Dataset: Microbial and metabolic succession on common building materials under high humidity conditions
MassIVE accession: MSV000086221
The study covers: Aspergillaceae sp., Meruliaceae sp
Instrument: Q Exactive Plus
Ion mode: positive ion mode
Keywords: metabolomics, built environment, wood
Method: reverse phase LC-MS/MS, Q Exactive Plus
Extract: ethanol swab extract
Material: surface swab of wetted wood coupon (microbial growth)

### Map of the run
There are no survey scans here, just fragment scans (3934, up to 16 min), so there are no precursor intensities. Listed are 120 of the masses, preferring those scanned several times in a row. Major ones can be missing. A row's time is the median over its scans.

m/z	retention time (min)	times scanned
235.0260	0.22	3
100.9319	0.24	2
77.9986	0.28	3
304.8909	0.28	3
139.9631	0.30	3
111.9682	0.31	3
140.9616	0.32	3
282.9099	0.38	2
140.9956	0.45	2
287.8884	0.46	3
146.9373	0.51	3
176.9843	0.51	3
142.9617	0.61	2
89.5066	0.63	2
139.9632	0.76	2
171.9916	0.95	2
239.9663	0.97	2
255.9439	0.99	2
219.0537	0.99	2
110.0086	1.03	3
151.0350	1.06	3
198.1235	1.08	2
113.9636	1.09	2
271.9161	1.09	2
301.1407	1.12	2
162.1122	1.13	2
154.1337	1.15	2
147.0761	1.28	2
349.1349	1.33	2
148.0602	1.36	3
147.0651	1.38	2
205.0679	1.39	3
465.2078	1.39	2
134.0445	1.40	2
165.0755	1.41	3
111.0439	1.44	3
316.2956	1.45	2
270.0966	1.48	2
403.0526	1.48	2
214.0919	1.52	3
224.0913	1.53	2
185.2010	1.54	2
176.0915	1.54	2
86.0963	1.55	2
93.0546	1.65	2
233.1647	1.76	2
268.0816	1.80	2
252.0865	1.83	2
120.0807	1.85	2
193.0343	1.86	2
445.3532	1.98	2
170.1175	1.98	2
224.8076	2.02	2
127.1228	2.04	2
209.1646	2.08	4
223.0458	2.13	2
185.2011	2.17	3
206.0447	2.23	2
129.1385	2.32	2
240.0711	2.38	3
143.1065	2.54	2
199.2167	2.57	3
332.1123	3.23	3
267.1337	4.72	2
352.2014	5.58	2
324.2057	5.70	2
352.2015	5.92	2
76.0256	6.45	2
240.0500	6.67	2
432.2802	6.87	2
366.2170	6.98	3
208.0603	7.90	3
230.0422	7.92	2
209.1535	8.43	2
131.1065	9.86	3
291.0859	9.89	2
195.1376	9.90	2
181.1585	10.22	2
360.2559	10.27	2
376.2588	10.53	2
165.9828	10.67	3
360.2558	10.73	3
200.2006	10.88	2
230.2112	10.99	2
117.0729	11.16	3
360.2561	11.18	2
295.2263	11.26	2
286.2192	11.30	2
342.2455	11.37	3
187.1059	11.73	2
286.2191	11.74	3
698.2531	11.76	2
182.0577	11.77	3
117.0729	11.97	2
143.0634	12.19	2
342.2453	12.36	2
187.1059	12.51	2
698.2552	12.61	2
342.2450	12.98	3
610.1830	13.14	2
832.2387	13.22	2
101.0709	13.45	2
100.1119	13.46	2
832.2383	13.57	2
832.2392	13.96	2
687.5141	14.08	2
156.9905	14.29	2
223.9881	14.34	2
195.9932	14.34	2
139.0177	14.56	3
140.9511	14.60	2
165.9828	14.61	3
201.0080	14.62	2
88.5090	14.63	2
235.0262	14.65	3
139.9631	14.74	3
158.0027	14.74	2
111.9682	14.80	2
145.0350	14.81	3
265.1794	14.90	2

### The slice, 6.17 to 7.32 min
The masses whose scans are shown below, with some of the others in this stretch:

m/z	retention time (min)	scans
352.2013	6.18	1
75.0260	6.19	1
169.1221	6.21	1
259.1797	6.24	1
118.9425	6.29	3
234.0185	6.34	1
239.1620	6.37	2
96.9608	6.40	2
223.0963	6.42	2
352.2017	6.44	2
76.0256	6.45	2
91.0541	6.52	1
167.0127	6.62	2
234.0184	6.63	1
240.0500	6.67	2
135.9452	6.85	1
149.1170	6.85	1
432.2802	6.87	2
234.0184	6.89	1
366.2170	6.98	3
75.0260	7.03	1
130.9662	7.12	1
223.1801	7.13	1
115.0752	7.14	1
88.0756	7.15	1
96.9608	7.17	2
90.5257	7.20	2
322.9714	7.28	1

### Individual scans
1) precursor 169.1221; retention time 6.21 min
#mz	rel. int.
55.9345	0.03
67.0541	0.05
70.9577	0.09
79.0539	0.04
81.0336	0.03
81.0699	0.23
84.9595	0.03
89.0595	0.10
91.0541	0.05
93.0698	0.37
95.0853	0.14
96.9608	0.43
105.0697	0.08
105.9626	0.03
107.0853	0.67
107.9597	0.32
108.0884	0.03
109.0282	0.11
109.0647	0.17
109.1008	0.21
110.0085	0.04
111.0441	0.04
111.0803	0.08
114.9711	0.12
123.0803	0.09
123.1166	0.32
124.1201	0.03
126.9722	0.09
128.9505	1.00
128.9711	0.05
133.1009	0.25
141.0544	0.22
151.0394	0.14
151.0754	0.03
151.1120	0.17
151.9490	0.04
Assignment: Ion C10H17O2+, likely [M+H]+ of C10H16O2; structure open. Confidence 0.93.
Peak assignments:
  151.1120: C10H15O+ (H2O lost)
  133.1009: C10H13+ (2 H2O lost)
  123.1166: C9H15+ (CH2O2 lost)
  123.0803: C8H11O+ (C2H6O lost)
  111.0803: C7H11O+ (C3H6O lost)
  109.1008: C8H13+ (C2H4O2 lost)
  109.0647: C7H9O+ (C3H8O lost)
  107.0853: C8H11+ (C2H6O2 lost)
  105.0697: C8H9+
  95.0853: C7H11+ (C3H6O2 lost)
  93.0698: C7H9+ (C3H8O2 lost)
  91.0541: C7H7+
  81.0699: C6H9+ (C4H8O2 lost)
  67.0541: C5H7+

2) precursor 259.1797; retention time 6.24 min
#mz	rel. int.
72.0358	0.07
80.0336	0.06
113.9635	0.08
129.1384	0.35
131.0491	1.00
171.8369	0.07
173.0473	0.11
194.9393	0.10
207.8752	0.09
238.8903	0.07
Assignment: Fragments with one fitting formula: 129.1384 C7H17N2+. Tentative formulas, best first: C16H23N2O+, score 0.27. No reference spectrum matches.

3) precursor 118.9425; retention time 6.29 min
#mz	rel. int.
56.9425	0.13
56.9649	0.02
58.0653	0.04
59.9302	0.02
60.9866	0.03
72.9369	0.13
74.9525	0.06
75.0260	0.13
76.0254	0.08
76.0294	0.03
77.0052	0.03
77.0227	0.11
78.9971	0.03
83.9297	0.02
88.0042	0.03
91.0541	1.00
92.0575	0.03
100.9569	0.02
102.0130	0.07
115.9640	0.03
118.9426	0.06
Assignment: Mass differences fit CH2O2 to 72.9369. No confident formula. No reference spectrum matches.

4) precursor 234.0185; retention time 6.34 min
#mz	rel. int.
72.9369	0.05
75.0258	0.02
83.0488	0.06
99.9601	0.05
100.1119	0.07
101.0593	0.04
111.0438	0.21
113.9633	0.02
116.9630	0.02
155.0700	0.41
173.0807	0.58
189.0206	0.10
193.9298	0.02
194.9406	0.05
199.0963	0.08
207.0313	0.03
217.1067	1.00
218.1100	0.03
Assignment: Fragments with one fitting formula: 83.0488 C5H7O+. No confident formula. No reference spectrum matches.

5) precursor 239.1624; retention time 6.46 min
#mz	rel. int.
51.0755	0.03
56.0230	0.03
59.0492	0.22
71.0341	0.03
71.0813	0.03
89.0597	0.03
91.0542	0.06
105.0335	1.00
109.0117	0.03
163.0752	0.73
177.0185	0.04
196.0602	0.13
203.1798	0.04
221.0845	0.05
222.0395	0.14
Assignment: Fragments with one fitting formula: 91.0542 C7H7+, 59.0492 C3H7O+. No confident formula. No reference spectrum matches.

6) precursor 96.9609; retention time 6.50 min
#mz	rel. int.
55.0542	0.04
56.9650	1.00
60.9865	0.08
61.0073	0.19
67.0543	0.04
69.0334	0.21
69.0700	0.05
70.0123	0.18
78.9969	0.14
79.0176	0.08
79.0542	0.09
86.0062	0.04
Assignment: No confident formula. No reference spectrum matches.

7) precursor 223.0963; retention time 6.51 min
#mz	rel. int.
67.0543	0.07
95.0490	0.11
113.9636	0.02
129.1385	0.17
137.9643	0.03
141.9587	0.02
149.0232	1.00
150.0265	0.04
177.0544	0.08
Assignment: [M+H]+ of C12H14O4, probably Diethyl phthalate, CCOC(=O)c1ccccc1C(=O)OCC. Confidence 0.78.
Candidates for C12H14O4 [M+H]+, with the chance of each:
  Diethyl phthalate, CCOC(=O)c1ccccc1C(=O)OCC 78%
  something else 22%
Peak assignments:
  177.0544: C10H9O3+ (C2H6O lost)
  149.0232: C8H5O3+ (C4H10O lost)
  95.0490: C6H7O+
  67.0543: C5H7+

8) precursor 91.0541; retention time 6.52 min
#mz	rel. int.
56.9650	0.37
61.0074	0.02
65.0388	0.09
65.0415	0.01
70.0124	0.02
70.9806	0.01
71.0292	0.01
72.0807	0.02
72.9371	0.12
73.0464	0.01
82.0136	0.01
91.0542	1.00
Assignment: Best ion formula, uncertain: C7H7+.

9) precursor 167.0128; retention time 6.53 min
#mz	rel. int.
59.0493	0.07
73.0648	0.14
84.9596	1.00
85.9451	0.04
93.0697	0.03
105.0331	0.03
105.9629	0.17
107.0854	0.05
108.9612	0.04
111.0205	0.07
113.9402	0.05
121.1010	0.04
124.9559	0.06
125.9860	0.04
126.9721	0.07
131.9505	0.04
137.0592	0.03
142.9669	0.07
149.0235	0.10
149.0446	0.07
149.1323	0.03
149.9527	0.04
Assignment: No confident formula. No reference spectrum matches.

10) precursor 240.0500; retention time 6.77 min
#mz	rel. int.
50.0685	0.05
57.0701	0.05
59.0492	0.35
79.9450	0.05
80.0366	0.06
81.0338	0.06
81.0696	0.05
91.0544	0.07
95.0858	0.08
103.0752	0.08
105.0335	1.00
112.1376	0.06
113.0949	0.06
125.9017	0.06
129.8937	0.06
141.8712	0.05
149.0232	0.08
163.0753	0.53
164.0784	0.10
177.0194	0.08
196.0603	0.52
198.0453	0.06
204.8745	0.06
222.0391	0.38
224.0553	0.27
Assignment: Best ion formula, uncertain: C10H10NO6+. Confidence 0.51.
Peak assignments:
  222.0391: C10H8NO5+ (H2O lost)
  196.0603: C9H10NO4+ (CO2 lost)
  149.0232: C8H5O3+ (C2H5NO3 lost)
  105.0335: C7H5O+
  91.0544: C7H7+
  81.0338: C5H5O+

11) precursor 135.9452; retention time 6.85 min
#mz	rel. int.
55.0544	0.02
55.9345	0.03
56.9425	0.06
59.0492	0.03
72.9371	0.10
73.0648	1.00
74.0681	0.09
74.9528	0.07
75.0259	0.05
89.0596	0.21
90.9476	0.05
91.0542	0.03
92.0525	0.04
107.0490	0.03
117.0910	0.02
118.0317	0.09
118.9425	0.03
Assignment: No confident formula. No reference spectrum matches.

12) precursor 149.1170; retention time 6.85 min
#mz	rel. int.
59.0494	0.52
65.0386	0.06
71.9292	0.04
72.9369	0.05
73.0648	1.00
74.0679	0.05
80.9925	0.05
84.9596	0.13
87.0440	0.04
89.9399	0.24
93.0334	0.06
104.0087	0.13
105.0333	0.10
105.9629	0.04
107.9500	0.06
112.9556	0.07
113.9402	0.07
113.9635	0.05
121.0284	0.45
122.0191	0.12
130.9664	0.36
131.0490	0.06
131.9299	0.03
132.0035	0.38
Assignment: Ion C7H17O3+, likely [M+H]+ of C7H16O3; structure open.

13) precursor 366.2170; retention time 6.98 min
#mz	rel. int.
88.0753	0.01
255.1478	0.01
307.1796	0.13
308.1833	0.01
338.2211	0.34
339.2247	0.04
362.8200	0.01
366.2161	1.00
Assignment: Ion C22H28N3O2+, likely [M+H]+ of C22H27N3O2; structure open. Confidence 0.91.
Peak assignments:
  366.2161: precursor
  338.2211: C21H28N3O+ (CO lost)
  307.1796: C20H23N2O+ (C2H5NO lost)

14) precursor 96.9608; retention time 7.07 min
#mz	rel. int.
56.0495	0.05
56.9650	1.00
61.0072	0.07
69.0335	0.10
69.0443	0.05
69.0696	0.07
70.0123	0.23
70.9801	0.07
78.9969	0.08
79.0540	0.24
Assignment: No confident formula. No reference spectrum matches.

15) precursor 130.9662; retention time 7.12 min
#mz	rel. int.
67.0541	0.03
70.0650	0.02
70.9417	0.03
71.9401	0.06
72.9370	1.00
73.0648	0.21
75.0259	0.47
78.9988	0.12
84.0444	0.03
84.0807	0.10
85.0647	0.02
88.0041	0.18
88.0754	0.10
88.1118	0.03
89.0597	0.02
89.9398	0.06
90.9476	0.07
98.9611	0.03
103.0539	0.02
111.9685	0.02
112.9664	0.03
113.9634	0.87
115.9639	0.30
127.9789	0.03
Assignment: Reads as iron adduct ion (FeC2H5NO2+). Confidence 0.97.

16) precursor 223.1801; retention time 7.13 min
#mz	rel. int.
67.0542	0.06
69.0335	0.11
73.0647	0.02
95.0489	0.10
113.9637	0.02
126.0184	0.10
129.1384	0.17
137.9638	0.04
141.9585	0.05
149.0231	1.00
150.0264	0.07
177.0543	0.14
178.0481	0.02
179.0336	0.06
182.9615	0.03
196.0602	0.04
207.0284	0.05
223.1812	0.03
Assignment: Best ion formula, uncertain: C13H23N2O+. This spectrum alone may not be enough to confirm it. Some main peaks are unassigned, so the spectrum may be mixed.

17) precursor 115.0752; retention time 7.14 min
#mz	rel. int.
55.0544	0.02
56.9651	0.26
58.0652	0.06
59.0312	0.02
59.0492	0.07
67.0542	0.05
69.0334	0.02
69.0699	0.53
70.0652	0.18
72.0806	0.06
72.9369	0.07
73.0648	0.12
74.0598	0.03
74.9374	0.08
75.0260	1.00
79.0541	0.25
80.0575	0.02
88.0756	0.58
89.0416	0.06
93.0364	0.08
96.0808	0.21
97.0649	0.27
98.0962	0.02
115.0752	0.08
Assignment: Mass differences fit H2O to 97.0649, 2 H2O to 79.0541, C2H2O to 73.0648, CH2O2 to 69.0699. Fragments with one fitting formula: 97.0649 C6H9O+, 73.0648 C4H9O+, 70.0652 C4H8N+, 69.0699 C5H9+, 67.0542 C5H7+, 59.0492 C3H7O+, 58.0652 C3H8N+. Often a marker: 70.0652 (proline immonium); isomers are possible. No confident formula. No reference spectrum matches.

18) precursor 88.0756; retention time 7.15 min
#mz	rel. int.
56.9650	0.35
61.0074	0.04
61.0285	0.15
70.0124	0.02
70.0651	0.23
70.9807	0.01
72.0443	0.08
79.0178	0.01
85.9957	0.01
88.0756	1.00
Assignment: Ion C4H10NO+, likely [M+H]+ of C4H9NO; structure open.

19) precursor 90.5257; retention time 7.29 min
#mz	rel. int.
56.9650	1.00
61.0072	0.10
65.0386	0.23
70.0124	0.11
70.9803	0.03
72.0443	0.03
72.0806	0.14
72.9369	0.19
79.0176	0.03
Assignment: No confident formula. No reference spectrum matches.

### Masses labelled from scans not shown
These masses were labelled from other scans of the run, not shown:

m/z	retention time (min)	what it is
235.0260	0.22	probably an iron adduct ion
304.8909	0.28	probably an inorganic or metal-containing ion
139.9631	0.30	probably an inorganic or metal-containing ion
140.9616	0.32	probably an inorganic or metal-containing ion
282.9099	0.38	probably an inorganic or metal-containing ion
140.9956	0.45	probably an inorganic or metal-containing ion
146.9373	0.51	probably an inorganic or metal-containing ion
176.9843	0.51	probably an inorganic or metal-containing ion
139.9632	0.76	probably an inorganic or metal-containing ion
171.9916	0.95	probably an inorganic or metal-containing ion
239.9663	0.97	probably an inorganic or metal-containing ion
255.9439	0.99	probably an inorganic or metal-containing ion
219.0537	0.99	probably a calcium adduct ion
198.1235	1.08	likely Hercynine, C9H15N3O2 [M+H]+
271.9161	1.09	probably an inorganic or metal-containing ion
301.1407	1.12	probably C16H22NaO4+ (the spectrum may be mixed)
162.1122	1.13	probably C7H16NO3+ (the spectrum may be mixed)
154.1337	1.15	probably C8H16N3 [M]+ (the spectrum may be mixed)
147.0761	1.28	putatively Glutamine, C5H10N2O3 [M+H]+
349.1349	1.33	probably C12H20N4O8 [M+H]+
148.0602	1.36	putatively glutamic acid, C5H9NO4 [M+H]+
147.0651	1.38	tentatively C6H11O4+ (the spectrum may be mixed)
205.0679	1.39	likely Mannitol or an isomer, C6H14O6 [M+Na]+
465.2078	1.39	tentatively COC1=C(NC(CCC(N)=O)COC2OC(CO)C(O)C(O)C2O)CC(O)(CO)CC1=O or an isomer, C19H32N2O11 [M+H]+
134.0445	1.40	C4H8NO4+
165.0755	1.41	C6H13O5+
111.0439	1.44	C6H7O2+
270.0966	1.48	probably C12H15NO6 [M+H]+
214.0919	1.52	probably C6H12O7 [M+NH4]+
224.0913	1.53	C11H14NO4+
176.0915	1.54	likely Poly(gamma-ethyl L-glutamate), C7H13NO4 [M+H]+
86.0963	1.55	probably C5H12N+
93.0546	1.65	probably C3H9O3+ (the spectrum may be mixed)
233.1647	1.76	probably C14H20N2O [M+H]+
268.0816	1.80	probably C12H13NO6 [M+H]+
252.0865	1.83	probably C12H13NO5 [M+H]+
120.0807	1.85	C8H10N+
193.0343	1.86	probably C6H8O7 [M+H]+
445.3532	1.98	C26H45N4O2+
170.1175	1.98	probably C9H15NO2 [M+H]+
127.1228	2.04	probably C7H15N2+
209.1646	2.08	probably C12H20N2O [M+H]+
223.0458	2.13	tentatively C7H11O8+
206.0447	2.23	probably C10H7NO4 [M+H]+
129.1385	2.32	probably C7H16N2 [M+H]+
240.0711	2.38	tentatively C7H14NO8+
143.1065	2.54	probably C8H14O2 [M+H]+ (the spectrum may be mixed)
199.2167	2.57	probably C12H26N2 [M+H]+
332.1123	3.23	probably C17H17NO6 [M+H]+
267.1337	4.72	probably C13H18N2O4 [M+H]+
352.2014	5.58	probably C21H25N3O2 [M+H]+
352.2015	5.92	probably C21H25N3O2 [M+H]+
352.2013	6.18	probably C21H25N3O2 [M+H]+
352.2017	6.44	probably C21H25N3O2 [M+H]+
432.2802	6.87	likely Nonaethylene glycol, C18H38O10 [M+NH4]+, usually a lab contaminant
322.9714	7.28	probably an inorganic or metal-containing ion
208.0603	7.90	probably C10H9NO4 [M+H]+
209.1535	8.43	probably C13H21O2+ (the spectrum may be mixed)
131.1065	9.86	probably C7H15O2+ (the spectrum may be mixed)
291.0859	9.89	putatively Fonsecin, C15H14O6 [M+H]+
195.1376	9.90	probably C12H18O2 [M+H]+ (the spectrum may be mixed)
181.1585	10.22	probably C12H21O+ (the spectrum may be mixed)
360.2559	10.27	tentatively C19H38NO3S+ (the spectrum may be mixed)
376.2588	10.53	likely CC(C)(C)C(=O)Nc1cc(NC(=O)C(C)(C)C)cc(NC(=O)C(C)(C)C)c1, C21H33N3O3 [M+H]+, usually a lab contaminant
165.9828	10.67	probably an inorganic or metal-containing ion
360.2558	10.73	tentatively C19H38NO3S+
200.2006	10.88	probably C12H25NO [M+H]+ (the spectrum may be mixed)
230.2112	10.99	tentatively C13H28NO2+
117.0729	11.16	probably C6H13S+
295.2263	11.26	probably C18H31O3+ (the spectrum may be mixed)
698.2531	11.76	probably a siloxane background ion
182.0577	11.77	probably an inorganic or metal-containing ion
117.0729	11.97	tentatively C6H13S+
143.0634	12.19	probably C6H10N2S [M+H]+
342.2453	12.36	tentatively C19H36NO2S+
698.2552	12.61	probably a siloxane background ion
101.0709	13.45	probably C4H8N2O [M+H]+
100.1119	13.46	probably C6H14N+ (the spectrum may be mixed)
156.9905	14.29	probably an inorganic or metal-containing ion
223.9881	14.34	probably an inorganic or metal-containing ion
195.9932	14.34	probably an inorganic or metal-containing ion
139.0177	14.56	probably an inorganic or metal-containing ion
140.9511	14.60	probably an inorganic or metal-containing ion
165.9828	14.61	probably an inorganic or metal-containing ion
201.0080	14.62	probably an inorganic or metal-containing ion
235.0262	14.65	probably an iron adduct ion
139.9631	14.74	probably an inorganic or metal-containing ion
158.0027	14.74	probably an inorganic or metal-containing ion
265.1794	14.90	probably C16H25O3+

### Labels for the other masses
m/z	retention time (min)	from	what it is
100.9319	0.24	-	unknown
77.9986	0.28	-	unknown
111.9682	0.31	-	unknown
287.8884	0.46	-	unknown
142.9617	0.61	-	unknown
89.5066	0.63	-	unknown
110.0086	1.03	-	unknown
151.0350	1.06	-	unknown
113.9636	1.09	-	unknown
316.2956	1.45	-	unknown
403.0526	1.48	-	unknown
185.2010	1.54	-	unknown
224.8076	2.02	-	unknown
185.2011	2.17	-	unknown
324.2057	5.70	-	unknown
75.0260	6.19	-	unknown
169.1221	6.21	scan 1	probably C10H16O2 [M+H]+
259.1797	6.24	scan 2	unknown
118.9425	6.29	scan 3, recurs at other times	unknown (perhaps background, or a peak's tail)
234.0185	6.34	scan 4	unknown
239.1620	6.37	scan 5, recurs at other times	unknown (perhaps background, or a peak's tail)
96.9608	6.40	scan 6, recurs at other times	unknown (perhaps background, or a peak's tail)
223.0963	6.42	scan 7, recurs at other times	likely Diethyl phthalate, C12H14O4 [M+H]+, usually a lab contaminant (perhaps background, or a peak's tail)
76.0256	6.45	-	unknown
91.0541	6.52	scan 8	tentatively C7H7+
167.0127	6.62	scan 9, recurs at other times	unknown (perhaps background, or a peak's tail)
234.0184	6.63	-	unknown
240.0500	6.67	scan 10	tentatively C10H10NO6+
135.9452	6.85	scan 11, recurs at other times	unknown (perhaps background, or a peak's tail)
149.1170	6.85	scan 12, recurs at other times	probably C7H16O3 [M+H]+ (perhaps background, or a peak's tail)
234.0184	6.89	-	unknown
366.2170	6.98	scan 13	probably C22H27N3O2 [M+H]+
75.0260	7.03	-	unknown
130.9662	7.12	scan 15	probably an iron adduct ion
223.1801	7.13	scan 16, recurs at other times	tentatively C13H23N2O+ (the spectrum may be mixed) (perhaps background, or a peak's tail)
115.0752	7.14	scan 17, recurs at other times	unknown (perhaps background, or a peak's tail)
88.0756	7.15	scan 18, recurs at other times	probably C4H9NO [M+H]+ (perhaps background, or a peak's tail)
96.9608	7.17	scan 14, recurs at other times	unknown (perhaps background, or a peak's tail)
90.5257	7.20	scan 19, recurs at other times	unknown (perhaps background, or a peak's tail)
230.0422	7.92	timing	probably [M+Na]+ of the molecule that gives 208.0603 (C10H9NO4)
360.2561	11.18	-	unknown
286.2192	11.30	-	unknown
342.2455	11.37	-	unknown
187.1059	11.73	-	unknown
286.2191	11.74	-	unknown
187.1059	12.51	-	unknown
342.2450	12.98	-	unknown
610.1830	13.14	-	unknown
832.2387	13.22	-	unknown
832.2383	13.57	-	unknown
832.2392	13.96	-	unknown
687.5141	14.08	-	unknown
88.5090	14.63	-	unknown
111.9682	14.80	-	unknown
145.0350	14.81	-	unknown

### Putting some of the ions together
- At 7.90 min, 2 masses probably come from one molecule, C10H9NO4: 208.0603 [M+H]+ and 230.0422 [M+Na]+.